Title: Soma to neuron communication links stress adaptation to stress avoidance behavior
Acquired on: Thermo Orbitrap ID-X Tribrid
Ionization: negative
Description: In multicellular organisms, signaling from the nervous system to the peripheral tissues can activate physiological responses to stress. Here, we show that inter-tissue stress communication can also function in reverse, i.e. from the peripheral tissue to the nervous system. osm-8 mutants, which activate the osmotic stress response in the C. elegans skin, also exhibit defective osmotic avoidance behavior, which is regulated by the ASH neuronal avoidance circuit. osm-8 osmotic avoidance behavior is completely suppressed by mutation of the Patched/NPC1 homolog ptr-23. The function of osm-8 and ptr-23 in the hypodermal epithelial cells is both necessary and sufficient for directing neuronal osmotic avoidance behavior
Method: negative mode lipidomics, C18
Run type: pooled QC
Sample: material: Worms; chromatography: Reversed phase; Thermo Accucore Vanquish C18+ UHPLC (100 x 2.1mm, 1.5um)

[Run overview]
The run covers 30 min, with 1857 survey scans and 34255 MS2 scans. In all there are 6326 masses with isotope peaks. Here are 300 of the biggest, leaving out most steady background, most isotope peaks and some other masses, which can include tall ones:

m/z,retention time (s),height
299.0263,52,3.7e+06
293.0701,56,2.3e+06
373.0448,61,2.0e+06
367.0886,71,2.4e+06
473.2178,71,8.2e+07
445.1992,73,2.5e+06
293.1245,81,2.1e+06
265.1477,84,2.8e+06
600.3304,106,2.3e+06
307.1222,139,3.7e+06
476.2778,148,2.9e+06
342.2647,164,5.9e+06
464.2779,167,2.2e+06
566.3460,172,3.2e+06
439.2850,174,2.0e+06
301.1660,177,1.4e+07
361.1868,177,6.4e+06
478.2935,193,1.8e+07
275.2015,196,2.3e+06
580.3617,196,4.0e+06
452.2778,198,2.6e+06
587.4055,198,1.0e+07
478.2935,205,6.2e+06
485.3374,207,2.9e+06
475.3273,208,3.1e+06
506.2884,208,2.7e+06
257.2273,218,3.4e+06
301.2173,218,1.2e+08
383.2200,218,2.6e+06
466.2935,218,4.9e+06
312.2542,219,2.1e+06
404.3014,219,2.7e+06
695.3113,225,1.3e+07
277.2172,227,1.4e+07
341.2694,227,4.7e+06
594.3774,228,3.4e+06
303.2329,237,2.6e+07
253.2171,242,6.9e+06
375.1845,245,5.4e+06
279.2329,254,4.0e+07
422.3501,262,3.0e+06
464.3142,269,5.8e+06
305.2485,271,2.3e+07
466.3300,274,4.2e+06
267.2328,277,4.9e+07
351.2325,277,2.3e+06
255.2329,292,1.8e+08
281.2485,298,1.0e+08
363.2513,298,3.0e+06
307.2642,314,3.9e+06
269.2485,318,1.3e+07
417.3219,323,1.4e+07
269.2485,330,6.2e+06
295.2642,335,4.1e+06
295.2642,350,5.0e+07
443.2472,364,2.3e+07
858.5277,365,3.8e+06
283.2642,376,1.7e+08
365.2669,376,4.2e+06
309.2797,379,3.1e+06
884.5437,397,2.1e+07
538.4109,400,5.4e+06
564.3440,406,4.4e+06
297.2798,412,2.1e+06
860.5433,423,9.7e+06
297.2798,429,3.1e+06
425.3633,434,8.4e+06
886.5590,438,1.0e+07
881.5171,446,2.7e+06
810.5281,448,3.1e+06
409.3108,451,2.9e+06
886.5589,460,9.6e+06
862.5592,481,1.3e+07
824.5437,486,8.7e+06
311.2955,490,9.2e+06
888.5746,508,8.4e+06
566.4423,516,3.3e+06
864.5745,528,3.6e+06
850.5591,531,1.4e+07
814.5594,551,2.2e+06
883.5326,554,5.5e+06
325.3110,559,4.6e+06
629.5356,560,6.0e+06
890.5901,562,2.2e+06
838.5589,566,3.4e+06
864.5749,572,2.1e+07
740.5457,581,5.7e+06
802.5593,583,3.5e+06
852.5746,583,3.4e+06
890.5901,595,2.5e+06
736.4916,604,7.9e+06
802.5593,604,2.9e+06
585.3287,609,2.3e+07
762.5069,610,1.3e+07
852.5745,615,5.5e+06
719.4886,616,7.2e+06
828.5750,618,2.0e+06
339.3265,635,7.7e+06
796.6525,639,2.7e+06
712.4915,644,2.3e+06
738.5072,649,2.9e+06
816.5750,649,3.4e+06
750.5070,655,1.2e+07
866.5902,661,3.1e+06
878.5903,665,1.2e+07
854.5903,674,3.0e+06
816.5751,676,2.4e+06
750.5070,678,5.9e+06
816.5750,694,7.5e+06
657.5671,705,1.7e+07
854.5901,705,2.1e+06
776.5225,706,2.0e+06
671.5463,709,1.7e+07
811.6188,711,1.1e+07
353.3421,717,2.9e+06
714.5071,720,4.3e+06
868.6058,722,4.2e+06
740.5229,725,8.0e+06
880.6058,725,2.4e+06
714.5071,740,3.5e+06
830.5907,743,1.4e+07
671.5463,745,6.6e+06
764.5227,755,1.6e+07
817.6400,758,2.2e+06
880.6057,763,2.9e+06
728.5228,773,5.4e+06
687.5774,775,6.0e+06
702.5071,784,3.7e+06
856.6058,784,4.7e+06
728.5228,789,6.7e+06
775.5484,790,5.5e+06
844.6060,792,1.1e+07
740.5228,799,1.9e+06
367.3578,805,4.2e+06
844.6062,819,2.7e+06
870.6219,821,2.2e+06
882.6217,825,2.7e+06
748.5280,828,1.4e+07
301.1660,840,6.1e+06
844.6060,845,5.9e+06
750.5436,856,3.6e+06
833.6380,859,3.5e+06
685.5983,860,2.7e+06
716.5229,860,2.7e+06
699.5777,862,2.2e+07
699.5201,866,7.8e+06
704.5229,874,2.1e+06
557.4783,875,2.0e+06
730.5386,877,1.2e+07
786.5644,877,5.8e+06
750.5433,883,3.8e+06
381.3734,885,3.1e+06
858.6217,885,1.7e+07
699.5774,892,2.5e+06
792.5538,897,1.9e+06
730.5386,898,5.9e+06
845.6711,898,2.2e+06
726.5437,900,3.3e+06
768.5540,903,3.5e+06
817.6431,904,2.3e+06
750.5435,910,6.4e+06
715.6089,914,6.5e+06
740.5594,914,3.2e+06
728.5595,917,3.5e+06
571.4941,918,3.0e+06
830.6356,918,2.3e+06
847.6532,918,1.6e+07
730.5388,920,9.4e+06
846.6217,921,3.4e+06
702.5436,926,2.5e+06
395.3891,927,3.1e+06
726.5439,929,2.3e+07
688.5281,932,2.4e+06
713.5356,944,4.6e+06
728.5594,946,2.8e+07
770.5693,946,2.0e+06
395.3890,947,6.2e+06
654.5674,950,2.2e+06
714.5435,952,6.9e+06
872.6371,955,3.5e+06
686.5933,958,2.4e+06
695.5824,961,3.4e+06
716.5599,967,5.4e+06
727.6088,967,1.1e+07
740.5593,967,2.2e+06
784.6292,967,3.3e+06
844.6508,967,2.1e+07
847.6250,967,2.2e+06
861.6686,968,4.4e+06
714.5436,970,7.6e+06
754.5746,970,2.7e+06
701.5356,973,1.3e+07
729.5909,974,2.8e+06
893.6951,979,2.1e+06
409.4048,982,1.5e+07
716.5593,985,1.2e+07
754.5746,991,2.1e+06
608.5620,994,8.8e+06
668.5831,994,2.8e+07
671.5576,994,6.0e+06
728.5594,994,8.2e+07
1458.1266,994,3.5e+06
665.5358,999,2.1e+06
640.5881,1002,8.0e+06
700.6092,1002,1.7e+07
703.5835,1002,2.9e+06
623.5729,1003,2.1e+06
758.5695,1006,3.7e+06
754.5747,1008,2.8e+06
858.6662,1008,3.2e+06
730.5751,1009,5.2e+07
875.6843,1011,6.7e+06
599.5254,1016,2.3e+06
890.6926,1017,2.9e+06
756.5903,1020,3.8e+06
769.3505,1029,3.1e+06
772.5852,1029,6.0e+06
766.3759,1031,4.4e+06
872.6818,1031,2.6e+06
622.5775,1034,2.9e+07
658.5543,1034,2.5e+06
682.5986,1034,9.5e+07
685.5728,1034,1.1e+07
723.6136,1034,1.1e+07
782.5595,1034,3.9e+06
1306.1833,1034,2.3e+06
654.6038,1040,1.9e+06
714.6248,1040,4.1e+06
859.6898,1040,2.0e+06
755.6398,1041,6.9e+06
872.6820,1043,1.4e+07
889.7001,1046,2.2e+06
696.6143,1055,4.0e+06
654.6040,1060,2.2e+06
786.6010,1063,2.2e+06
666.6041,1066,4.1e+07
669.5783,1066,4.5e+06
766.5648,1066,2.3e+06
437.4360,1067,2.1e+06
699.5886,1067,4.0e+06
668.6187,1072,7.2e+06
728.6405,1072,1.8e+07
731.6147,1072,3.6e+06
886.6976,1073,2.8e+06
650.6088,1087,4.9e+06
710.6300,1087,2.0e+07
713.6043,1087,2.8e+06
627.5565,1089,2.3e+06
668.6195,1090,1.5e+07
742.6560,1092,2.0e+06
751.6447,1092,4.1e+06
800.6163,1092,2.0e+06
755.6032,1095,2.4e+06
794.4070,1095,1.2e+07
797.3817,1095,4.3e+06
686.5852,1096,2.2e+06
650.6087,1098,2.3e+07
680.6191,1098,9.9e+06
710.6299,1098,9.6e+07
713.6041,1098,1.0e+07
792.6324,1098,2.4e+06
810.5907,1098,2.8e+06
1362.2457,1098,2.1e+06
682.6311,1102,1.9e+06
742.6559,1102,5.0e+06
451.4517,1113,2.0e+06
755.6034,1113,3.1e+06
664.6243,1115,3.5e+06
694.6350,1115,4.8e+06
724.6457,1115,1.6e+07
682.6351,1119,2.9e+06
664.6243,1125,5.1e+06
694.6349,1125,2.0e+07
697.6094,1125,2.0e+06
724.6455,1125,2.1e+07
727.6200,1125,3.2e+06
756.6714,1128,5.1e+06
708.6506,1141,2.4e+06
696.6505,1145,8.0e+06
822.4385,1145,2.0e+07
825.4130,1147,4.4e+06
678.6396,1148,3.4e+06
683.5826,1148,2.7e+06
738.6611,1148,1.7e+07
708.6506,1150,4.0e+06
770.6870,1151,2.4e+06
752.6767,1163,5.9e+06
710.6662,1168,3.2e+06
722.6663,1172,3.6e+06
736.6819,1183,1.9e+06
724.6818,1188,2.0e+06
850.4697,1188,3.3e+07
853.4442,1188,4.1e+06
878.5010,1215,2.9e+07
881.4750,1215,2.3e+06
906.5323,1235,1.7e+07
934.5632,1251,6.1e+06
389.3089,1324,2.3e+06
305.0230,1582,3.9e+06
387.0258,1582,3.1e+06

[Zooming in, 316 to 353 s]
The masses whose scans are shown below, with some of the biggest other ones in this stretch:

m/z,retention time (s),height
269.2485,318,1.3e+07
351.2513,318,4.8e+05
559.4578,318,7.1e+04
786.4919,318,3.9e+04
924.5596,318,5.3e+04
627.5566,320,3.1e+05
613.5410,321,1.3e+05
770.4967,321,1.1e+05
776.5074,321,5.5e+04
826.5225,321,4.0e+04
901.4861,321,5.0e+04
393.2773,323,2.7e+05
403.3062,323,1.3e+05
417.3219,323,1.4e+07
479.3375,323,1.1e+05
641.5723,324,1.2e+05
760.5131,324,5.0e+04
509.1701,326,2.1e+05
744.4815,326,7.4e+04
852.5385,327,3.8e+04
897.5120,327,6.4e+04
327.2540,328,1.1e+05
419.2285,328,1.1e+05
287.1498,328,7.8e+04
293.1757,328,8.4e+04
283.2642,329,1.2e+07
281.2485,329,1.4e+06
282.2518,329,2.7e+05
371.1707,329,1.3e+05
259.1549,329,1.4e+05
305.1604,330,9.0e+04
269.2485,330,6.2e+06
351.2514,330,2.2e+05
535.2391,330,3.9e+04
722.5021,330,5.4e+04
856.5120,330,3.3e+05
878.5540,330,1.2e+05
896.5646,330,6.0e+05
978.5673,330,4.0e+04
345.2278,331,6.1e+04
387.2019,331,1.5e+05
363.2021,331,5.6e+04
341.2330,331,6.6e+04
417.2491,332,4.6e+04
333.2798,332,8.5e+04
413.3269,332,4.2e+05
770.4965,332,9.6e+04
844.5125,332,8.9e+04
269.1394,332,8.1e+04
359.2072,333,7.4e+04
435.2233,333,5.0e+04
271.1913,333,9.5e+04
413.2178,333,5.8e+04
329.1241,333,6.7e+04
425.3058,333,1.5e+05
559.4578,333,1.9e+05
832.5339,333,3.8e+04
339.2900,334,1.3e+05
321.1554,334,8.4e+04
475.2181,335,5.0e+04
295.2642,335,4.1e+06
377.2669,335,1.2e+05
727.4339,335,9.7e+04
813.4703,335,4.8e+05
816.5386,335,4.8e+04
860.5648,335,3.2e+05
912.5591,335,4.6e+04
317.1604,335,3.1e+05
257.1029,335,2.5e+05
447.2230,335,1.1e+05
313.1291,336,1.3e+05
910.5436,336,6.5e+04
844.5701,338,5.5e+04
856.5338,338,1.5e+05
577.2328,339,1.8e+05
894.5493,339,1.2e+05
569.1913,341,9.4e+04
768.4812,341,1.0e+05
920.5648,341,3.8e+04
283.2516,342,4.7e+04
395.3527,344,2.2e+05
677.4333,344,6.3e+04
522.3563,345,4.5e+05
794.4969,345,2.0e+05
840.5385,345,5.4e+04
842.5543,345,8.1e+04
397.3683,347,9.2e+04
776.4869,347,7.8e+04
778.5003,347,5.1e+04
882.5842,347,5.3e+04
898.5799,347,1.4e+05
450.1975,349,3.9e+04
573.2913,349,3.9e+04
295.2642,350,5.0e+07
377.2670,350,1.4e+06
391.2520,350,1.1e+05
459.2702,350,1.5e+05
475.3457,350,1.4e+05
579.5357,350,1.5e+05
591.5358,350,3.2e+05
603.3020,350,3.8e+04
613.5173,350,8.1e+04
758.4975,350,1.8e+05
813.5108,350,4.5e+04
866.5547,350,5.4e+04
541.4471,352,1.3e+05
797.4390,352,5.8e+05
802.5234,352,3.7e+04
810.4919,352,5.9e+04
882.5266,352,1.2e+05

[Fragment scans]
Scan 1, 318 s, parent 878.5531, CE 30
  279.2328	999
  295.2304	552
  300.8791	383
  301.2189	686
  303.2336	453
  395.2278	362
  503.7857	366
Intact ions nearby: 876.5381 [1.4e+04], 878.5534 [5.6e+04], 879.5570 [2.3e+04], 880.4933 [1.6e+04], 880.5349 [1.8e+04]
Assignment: Ion C48H81NO11P-, likely [M+CH3COO]- of C46H78NO9P; structure open. This scan alone may not settle the call.
Peak formulas, by exact mass: 303.2336 C20H31O2-; 295.2304 C21H29N-•; 279.2328 C18H31O2-

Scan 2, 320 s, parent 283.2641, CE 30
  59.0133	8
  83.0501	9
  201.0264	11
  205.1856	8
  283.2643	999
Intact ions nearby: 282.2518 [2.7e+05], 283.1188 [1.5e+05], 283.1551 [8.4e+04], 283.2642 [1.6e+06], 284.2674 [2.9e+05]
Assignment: Ion formula C18H35O2-; adduct and structure open.

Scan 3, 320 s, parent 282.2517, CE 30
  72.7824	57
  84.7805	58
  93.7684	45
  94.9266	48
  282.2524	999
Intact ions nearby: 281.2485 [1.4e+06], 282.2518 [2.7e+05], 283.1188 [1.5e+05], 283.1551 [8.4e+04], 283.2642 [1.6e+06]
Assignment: Best ion formula, uncertain: C18H33O2-. The selected precursor is its M+1 isotope peak.

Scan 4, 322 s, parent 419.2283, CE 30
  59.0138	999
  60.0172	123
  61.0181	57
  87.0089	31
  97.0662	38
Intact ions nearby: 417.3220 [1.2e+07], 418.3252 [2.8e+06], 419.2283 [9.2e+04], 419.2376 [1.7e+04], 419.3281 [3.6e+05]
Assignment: Ion formula C20H35O9-; adduct and structure open. This scan alone may not settle the call. The spectrum may be mixed.
Peak formulas, by exact mass: 59.0138 C2H3O2-

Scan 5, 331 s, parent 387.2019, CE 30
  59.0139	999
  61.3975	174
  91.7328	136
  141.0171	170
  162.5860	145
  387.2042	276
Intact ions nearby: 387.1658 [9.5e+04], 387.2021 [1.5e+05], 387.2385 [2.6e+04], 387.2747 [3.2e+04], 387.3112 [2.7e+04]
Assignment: Ion formula C19H31O8-; adduct and structure open. This scan alone may not settle the call. The spectrum may be mixed.
Peak formulas, by exact mass: 387.2042 C19H31O8- (precursor); 59.0139 C2H3O2-

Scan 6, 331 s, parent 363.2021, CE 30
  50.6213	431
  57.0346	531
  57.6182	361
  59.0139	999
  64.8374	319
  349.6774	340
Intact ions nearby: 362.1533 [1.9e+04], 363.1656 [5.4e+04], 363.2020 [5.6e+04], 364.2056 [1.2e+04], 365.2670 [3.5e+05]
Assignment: Ion formula C17H31O8-; adduct and structure open.
Peak formulas, by exact mass: 59.0139 C2H3O2-; 57.0346 C3H5O-

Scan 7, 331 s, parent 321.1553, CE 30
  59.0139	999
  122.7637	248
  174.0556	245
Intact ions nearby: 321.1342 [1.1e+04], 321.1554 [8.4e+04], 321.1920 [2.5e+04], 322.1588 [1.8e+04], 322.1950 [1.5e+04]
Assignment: Ion formula C14H25O8-; adduct and structure open. This scan alone may not settle the call.
Peak formulas, by exact mass: 59.0139 C2H3O2-

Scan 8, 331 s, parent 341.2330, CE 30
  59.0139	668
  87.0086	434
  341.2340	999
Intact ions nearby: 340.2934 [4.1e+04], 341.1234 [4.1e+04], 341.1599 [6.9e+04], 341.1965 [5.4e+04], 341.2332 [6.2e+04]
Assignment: Ion formula C19H33O5-; adduct and structure open.
Peak formulas, by exact mass: 341.2340 C19H33O5- (precursor); 87.0086 C3H3O3-; 59.0139 C2H3O2-

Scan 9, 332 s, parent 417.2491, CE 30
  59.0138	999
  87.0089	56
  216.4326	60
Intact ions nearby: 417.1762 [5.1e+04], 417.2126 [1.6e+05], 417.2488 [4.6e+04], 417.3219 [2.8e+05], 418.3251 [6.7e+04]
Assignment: Best ion formula, uncertain: C21H37O8-. The spectrum may be mixed.
Peak formulas, by exact mass: 87.0089 C3H3O3-; 59.0138 C2H3O2-

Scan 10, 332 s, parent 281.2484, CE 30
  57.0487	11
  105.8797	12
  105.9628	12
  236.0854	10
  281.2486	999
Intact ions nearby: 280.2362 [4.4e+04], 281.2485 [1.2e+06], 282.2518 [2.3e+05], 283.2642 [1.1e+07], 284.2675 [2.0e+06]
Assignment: Best ion formula, uncertain: C18H33O2-. This scan alone may not settle the call.

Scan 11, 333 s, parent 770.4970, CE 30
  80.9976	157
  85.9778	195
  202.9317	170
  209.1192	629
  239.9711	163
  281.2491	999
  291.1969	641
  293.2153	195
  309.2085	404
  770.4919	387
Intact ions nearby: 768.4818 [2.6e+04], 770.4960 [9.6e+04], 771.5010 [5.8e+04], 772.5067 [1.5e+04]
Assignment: Best ion formula, uncertain: C41H73NO10P-.
Peak formulas, by exact mass: 770.4919 C41H73NO10P- (precursor); 293.2153 C21H27N-•; 291.1969 C18H27O3-; 281.2491 C18H33O2-; 209.1192 C12H17O3-; 80.9976 C4HO2-

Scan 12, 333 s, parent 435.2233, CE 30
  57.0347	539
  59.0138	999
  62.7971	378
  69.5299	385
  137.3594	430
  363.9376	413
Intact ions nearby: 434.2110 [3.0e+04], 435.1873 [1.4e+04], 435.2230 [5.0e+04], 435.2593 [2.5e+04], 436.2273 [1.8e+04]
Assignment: Best ion formula, uncertain: C20H35O10-. This scan alone may not settle the call. Much of the strong signal is not assigned to this ion.

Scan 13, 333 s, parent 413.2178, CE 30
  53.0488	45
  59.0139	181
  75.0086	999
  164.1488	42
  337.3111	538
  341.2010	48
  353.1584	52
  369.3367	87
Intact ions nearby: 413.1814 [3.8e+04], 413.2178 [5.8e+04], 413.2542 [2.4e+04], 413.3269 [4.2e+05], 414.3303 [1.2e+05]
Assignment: Best ion formula, uncertain: C21H33O8-. This scan alone may not settle the call. The spectrum may be mixed.
Peak formulas, by exact mass: 75.0086 C2H3O3-; 59.0139 C2H3O2-

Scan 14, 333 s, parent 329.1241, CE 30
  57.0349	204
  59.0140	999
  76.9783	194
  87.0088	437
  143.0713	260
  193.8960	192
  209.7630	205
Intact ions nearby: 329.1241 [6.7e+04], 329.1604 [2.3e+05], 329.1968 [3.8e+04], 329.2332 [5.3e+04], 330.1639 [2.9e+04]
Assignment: Best ion formula, uncertain: C15H21O8-. This scan alone may not settle the call. The spectrum may be mixed.
Peak formulas, by exact mass: 143.0713 C7H11O3-; 87.0088 C3H3O3-; 59.0140 C2H3O2-; 57.0349 C3H5O-

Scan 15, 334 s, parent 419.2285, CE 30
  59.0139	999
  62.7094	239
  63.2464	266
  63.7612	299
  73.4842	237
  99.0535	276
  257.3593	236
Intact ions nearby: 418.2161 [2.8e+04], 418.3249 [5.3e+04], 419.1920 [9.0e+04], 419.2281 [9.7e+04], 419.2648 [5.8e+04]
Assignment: Ion formula C20H35O9-; adduct and structure open. This scan alone may not settle the call. Much of the strong signal is not assigned to this ion. The spectrum may be mixed.

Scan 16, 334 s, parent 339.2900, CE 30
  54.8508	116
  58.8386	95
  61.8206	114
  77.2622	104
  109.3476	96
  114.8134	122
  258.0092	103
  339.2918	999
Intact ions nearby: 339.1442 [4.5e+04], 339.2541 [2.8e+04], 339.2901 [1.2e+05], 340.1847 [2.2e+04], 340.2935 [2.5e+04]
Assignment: Best ion formula, uncertain: C21H39O3-. This scan alone may not settle the call. The spectrum may be mixed.

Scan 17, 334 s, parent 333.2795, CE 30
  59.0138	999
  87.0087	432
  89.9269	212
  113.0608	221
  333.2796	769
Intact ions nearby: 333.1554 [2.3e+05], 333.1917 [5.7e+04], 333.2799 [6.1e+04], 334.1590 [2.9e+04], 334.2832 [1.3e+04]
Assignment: Best ion formula, uncertain: C22H37O2-. The spectrum may be mixed.
Peak formulas, by exact mass: 333.2796 C22H37O2- (precursor); 113.0608 C6H9O2-; 59.0138 C2H3O2-

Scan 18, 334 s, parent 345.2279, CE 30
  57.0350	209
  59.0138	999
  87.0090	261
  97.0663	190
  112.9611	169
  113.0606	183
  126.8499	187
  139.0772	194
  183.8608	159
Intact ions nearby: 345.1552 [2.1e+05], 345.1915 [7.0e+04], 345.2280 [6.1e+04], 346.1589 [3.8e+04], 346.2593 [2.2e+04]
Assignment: Best ion formula, uncertain: C18H33O6-. The spectrum may be mixed.
Peak formulas, by exact mass: 139.0772 C8H11O2-; 113.0606 C6H9O2-; 97.0663 C6H9O-; 87.0090 C3H3O3-; 59.0138 C2H3O2-; 57.0350 C3H5O-

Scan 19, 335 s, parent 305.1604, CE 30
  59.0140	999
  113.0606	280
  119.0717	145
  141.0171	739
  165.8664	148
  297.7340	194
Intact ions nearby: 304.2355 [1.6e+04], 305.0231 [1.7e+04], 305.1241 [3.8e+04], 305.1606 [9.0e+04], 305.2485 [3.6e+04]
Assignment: Ion formula C14H25O7-; adduct and structure open. This ion alone may not settle the call.
Peak formulas, by exact mass: 119.0717 C5H11O3-; 113.0606 C6H9O2-; 59.0140 C2H3O2-

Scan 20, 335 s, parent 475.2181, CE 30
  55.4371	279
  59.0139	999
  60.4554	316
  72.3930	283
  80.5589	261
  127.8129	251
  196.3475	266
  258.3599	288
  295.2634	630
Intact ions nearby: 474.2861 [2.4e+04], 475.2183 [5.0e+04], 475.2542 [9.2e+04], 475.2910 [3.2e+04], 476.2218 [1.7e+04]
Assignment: Best ion formula, uncertain: C22H35O11-. This ion alone may not settle the call. Much of the strong signal is not assigned to this ion. The spectrum may be mixed.

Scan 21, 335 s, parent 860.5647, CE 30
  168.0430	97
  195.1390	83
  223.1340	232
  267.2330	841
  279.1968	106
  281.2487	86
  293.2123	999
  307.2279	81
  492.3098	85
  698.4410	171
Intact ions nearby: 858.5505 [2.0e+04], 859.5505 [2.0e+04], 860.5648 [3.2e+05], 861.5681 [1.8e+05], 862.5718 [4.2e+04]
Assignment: A weak lead: PC 36:3;O2, C44H82NO10P, [M+HCOO]-.
Peak formulas, by exact mass: 698.4410 C37H65NO9P-; 492.3098 C24H47NO7P-; 307.2279 C19H31O3-; 293.2123 C18H29O3-; 281.2487 C18H33O2-; 279.1968 C17H27O3-; 267.2330 C17H31O2-; 223.1340 C13H19O3-; 195.1390 C12H19O2-; 168.0430 C4H11NO4P-

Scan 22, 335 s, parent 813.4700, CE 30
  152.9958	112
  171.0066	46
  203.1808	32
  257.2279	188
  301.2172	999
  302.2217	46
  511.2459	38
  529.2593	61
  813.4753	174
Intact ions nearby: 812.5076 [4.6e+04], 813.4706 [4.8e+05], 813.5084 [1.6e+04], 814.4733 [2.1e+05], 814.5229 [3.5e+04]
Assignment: Level 3: PG 20:5_20:5 | C46H71O10P | [M-H]-.
Peak formulas, by exact mass: 813.4753 C46H70O10P- (precursor); 301.2172 C20H29O2-; 257.2279 C19H29-; 171.0066 C3H8O6P-; 152.9958 C3H6O5P-

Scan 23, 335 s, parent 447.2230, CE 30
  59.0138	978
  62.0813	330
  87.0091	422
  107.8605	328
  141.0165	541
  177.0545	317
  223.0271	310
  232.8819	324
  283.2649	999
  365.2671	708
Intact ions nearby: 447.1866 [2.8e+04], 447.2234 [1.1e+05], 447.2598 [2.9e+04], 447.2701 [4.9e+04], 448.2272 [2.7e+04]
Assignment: Best ion formula, uncertain: C21H35O10-. This scan alone may not settle the call. The spectrum may be mixed.

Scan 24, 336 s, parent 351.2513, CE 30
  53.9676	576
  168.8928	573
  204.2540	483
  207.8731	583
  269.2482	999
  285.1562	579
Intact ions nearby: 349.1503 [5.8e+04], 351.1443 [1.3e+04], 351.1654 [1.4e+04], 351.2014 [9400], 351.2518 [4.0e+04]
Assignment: Best ion formula, uncertain: C19H36NaO4-. This ion alone may not settle the call. Much of the strong signal is not assigned to this ion.

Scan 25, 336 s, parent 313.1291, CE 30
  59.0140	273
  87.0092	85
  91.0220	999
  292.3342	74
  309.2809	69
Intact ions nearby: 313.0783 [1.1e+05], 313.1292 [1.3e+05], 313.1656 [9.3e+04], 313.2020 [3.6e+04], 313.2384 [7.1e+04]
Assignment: Ion formula C15H21O7-; adduct and structure open. This ion alone may not settle the call. Much of the strong signal is not assigned to this ion. The spectrum may be mixed.

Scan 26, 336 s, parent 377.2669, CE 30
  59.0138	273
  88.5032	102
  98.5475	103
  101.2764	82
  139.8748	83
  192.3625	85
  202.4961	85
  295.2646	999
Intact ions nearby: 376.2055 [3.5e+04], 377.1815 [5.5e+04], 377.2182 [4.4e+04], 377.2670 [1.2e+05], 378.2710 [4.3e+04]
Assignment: Ion formula C21H38NaO4-; adduct and structure open. This ion alone may not settle the call. The spectrum may be mixed.
Peak formulas, by exact mass: 295.2646 C19H35O2- (C2H3NaO2 lost); 59.0138 C2H3O2-

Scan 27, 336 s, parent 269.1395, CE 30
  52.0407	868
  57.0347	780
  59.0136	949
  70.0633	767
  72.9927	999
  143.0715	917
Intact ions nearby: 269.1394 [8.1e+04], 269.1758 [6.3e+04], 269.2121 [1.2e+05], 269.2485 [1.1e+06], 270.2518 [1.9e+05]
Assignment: Best ion formula, uncertain: C14H21O5-. This scan alone may not settle the call. The spectrum may be mixed.
Peak formulas, by exact mass: 143.0715 C7H11O3-; 72.9927 C2HO3-; 59.0136 C2H3O2-; 57.0347 C3H5O-

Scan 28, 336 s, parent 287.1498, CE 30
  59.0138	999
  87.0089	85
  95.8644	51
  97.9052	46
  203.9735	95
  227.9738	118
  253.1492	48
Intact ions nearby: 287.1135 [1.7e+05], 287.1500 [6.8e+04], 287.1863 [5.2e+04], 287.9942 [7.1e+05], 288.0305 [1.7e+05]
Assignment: Best ion formula, uncertain: C14H23O6-. The spectrum may be mixed.
Peak formulas, by exact mass: 87.0089 C3H3O3-; 59.0138 C2H3O2-

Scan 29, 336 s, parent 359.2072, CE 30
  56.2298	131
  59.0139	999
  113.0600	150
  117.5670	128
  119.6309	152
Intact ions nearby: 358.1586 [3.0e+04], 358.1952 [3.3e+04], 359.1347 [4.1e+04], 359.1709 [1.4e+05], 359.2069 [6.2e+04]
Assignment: Best ion formula, uncertain: C18H31O7-. The spectrum may be mixed.
Peak formulas, by exact mass: 113.0600 C6H9O2-; 59.0139 C2H3O2-

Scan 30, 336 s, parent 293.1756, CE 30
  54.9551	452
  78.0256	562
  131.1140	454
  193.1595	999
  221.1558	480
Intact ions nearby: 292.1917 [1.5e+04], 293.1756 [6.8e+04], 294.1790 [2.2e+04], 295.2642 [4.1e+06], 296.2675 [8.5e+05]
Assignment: Ion formula C17H25O4-; adduct and structure open.

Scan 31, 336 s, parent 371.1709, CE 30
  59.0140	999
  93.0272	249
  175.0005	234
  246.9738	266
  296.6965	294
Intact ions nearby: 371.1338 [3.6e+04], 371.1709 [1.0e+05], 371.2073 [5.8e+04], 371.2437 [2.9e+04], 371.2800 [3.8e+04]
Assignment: Ion formula C18H27O8-; adduct and structure open. This scan alone may not settle the call. Much of the strong signal is not assigned to this ion. The spectrum may be mixed.

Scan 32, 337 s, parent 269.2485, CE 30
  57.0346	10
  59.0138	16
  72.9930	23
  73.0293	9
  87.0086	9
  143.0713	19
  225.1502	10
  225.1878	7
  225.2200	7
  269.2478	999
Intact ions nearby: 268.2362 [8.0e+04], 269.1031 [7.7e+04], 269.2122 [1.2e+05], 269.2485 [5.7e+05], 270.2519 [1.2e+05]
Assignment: Ion C17H33O2-, likely [M-H]- of C17H34O2; structure open.

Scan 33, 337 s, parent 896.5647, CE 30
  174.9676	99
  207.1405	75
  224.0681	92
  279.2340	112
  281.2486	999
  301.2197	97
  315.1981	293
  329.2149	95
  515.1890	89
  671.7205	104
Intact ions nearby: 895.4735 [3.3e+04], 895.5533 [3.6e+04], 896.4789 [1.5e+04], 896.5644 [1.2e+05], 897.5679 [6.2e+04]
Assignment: Appears at about the same time as scan 21, and together they fit one molecule, C44H82NO10P, as [M+HCOO]- there and [M-H+CH3COONa]- here. Without that clue: Ion C48H83NO12P-, likely [M+CH3COO]- of C46H80NO10P; structure open. This scan alone may not settle the call.
Peak formulas, by exact mass: 281.2486 C18H33O2-
Candidates for C46H80NO10P [M+CH3COO]-, with the chance of each: CCCCCCCCC=CCCCCCCCC(=O)OCC(COP(=O)([O-])OCC[N+](C)(C)C)OC(=O)CCCC=CCC1C=CC(=O)C1C=CC(O)CCCCC: 10%; CCCCCCC=CCCCCCCCCCC(=O)OC(COC(=O)CCCC=CCC1C=CC(=O)C1C=CC(O)CCCCC)COP(=O)([O-])OCC[N+](C)(C)C: 5%; none of these: 85%

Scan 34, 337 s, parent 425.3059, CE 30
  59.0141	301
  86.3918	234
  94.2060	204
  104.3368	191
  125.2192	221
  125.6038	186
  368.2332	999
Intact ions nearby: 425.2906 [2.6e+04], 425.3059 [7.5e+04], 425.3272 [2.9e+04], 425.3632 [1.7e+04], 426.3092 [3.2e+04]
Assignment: Best ion formula, uncertain: C28H41O3-. This scan alone may not settle the call. The spectrum may be mixed.

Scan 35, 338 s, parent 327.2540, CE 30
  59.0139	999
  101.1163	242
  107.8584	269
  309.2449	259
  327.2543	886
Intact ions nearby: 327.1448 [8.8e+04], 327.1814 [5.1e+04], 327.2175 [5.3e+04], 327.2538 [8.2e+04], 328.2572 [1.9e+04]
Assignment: Ion formula C19H35O4-; adduct and structure open.
Peak formulas, by exact mass: 327.2543 C19H35O4- (precursor); 59.0139 C2H3O2-

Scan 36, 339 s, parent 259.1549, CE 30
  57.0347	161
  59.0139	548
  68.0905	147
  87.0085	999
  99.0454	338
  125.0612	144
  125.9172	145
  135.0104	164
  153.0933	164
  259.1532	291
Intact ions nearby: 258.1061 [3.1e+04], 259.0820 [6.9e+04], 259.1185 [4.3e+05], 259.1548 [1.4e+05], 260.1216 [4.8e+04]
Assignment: Ion formula C13H23O5-; adduct and structure open.
Peak formulas, by exact mass: 259.1532 C13H23O5- (precursor); 125.0612 C7H9O2-; 99.0454 C5H7O2-; 87.0085 C3H3O3-; 59.0139 C2H3O2-; 57.0347 C3H5O-

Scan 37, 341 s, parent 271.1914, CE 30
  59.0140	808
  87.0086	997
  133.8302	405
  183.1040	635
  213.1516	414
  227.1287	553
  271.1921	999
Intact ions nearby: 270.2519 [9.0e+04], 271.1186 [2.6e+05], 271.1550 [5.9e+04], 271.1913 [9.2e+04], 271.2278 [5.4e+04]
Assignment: Ion formula C15H27O4-; adduct and structure open.
Peak formulas, by exact mass: 271.1921 C15H27O4- (precursor); 227.1287 C12H19O4- (C3H8 lost); 87.0086 C3H3O3-; 59.0140 C2H3O2-

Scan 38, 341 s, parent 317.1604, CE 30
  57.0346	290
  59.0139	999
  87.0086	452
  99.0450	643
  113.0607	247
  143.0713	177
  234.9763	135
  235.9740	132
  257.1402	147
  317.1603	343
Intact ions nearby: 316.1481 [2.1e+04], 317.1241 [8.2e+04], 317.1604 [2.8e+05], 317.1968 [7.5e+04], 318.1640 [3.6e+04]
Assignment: Best ion formula, uncertain: C15H25O7-.
Peak formulas, by exact mass: 317.1603 C15H25O7- (precursor); 257.1402 C13H21O5- (C2H4O2 lost); 143.0713 C7H11O3-; 113.0607 C6H9O2-; 99.0450 C5H7O2-; 87.0086 C3H3O3-; 59.0139 C2H3O2-; 57.0346 C3H5O-

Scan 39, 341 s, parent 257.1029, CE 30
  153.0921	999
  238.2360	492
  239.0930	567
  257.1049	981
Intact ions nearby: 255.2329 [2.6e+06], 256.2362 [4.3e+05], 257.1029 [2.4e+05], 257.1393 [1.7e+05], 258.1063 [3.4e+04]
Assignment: Ion formula C12H17O6-; adduct and structure open.
Peak formulas, by exact mass: 257.1049 C12H17O6- (precursor); 239.0930 C12H15O5- (H2O lost); 153.0921 C9H13O2-
Candidates for C12H18O6 [M-H]-, with the chance of each: CC(=O)C(C)(C)C(=O)OOC(=O)C(C)(C)C(C)=O: 9%; 2-(1-carboxy-4-methylcyclohexyl)butanedioic acid, CC1CCC(C(=O)O)(C(CC(=O)O)C(=O)O)CC1: 5%; none of these: 86%

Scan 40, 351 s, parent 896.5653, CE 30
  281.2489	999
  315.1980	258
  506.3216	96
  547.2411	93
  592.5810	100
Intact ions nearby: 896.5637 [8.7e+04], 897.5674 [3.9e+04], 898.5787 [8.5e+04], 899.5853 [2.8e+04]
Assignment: This mass peaks at the same time as that of scan 21, and together they fit one molecule, C44H82NO10P, as [M+HCOO]- there and [M-H+CH3COONa]- here. The ion is then C46H84NNaO12P-.
Peak formulas, by exact mass: 506.3216 C23H50NNaO7P-; 281.2489 C18H33O2-

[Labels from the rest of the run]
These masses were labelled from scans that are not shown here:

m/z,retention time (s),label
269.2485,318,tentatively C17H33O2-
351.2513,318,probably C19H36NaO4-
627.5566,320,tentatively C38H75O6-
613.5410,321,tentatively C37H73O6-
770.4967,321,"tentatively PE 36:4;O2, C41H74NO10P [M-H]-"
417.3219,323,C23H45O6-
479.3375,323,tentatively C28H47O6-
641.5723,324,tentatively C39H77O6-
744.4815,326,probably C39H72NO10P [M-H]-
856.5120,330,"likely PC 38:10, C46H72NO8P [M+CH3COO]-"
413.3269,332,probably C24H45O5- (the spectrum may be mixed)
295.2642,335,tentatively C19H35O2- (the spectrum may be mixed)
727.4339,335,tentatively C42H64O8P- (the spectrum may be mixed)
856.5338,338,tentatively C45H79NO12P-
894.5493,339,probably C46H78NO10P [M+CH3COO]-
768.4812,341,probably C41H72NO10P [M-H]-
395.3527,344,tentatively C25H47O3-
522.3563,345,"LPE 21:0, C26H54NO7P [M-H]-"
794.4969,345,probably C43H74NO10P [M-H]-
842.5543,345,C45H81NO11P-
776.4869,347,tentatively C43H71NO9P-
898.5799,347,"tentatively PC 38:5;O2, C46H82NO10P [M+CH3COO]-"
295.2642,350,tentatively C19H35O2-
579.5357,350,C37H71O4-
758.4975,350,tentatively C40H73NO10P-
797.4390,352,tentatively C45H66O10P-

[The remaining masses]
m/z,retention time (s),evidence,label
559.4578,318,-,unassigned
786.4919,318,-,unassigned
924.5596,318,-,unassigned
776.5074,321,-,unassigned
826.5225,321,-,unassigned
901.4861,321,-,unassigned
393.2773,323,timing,probably [M+Cl]- of the molecule that gives 417.3219 (C21H42O4)
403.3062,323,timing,probably [M+HCOO]- of the molecule that gives 417.3219 (C21H42O4)
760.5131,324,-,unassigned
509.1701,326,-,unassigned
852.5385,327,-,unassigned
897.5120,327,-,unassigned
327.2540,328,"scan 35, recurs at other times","C19H35O4- (perhaps background, or a peak's tail)"
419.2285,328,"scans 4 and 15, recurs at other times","probably C20H35O9- (the spectrum may be mixed) (perhaps background, or a peak's tail)"
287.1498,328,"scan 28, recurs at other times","tentatively C14H23O6- (the spectrum may be mixed) (perhaps background, or a peak's tail)"
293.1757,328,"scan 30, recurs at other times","probably C17H25O4- (perhaps background, or a peak's tail)"
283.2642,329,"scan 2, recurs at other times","probably C18H35O2- (perhaps background, or a peak's tail)"
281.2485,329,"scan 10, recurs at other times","tentatively C18H33O2- (perhaps background, or a peak's tail)"
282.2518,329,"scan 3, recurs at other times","perhaps an isotope peak of C18H33O2- (perhaps background, or a peak's tail)"
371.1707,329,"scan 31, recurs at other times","probably C18H27O8- (the spectrum may be mixed) (perhaps background, or a peak's tail)"
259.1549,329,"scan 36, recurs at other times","C13H23O5- (perhaps background, or a peak's tail)"
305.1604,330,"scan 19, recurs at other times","probably C14H25O7- (perhaps background, or a peak's tail)"
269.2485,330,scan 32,probably C17H34O2 [M-H]-
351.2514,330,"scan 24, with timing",probably [M-H+CH3COONa]- of the molecule that gives 269.2485 (C17H34O2)
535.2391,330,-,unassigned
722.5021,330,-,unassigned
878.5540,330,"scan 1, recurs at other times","probably C46H78NO9P [M+CH3COO]- (perhaps background, or a peak's tail)"
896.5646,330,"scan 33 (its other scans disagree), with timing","probably C46H80NO10P [M+CH3COO]-, though it may just be [M-H+CH3COONa]- of the molecule that gives 860.5648 (tentatively PC 36:3;O2)"
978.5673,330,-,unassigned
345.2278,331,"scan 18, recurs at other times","tentatively C18H33O6- (the spectrum may be mixed) (perhaps background, or a peak's tail)"
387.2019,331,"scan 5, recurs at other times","probably C19H31O8- (the spectrum may be mixed) (perhaps background, or a peak's tail)"
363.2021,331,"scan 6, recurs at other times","C17H31O8- (perhaps background, or a peak's tail)"
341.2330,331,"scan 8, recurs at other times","C19H33O5- (perhaps background, or a peak's tail)"
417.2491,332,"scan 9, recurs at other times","tentatively C21H37O8- (the spectrum may be mixed) (perhaps background, or a peak's tail)"
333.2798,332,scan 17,tentatively C22H37O2- (the spectrum may be mixed)
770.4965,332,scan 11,tentatively C41H73NO10P-
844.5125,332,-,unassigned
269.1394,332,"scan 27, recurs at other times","tentatively C14H21O5- (the spectrum may be mixed) (perhaps background, or a peak's tail)"
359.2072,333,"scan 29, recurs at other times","tentatively C18H31O7- (the spectrum may be mixed) (perhaps background, or a peak's tail)"
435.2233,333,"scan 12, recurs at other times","tentatively C20H35O10- (the spectrum may be mixed) (perhaps background, or a peak's tail)"
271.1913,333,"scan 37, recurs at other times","C15H27O4- (perhaps background, or a peak's tail)"
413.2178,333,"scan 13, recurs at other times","tentatively C21H33O8- (the spectrum may be mixed) (perhaps background, or a peak's tail)"
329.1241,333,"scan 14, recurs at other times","tentatively C15H21O8- (the spectrum may be mixed) (perhaps background, or a peak's tail)"
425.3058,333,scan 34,tentatively C28H41O3- (the spectrum may be mixed)
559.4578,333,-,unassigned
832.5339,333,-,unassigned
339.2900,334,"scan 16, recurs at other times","tentatively C21H39O3- (the spectrum may be mixed) (perhaps background, or a peak's tail)"
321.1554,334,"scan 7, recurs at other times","probably C14H25O8- (perhaps background, or a peak's tail)"
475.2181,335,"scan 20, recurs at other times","tentatively C22H35O11- (the spectrum may be mixed) (perhaps background, or a peak's tail)"
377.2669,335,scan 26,probably C21H38NaO4- (the spectrum may be mixed)
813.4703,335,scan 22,"PG 20:5_20:5 or its isomer BMP, C46H71O10P [M-H]-"
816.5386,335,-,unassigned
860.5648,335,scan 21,"tentatively PC 36:3;O2, C44H82NO10P [M+HCOO]-"
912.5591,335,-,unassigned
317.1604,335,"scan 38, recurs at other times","tentatively C15H25O7- (perhaps background, or a peak's tail)"
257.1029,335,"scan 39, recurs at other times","C12H17O6- (perhaps background, or a peak's tail)"
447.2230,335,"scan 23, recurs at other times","tentatively C21H35O10- (the spectrum may be mixed) (perhaps background, or a peak's tail)"
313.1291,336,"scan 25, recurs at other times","probably C15H21O7- (the spectrum may be mixed) (perhaps background, or a peak's tail)"
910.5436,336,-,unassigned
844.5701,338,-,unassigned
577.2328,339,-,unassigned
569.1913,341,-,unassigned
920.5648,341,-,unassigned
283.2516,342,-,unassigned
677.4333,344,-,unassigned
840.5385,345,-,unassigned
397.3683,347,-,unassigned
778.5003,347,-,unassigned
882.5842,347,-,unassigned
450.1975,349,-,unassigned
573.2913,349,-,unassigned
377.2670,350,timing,probably [M-H+CH3COONa]- of the molecule that gives 295.2642 (tentatively C19H36O2)
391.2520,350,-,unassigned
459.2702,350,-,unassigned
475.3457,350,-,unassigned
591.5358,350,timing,probably [2M-H]- of the molecule that gives 295.2642 (tentatively C19H36O2)
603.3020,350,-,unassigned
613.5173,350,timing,probably [2M+Na-2H]- of the molecule that gives 295.2642 (tentatively C19H36O2)
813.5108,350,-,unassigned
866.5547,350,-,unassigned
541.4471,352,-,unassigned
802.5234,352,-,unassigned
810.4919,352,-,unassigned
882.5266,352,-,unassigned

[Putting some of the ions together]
- At 323 s, 3 masses probably come from one molecule, C21H42O4: 417.3219 [M+CH3COO]-, 403.3062 [M+HCOO]- and 393.2773 [M+Cl]-.
- At 330 s, 2 masses probably come from one molecule, C17H34O2: 269.2485 [M-H]- and 351.2514 [M-H+CH3COONa]-.
- At 350 s, 4 masses probably come from one molecule, C19H36O2: 295.2642 [M-H]-, 377.2670 [M-H+CH3COONa]-, 591.5358 [2M-H]- and 613.5173 [2M+Na-2H]-.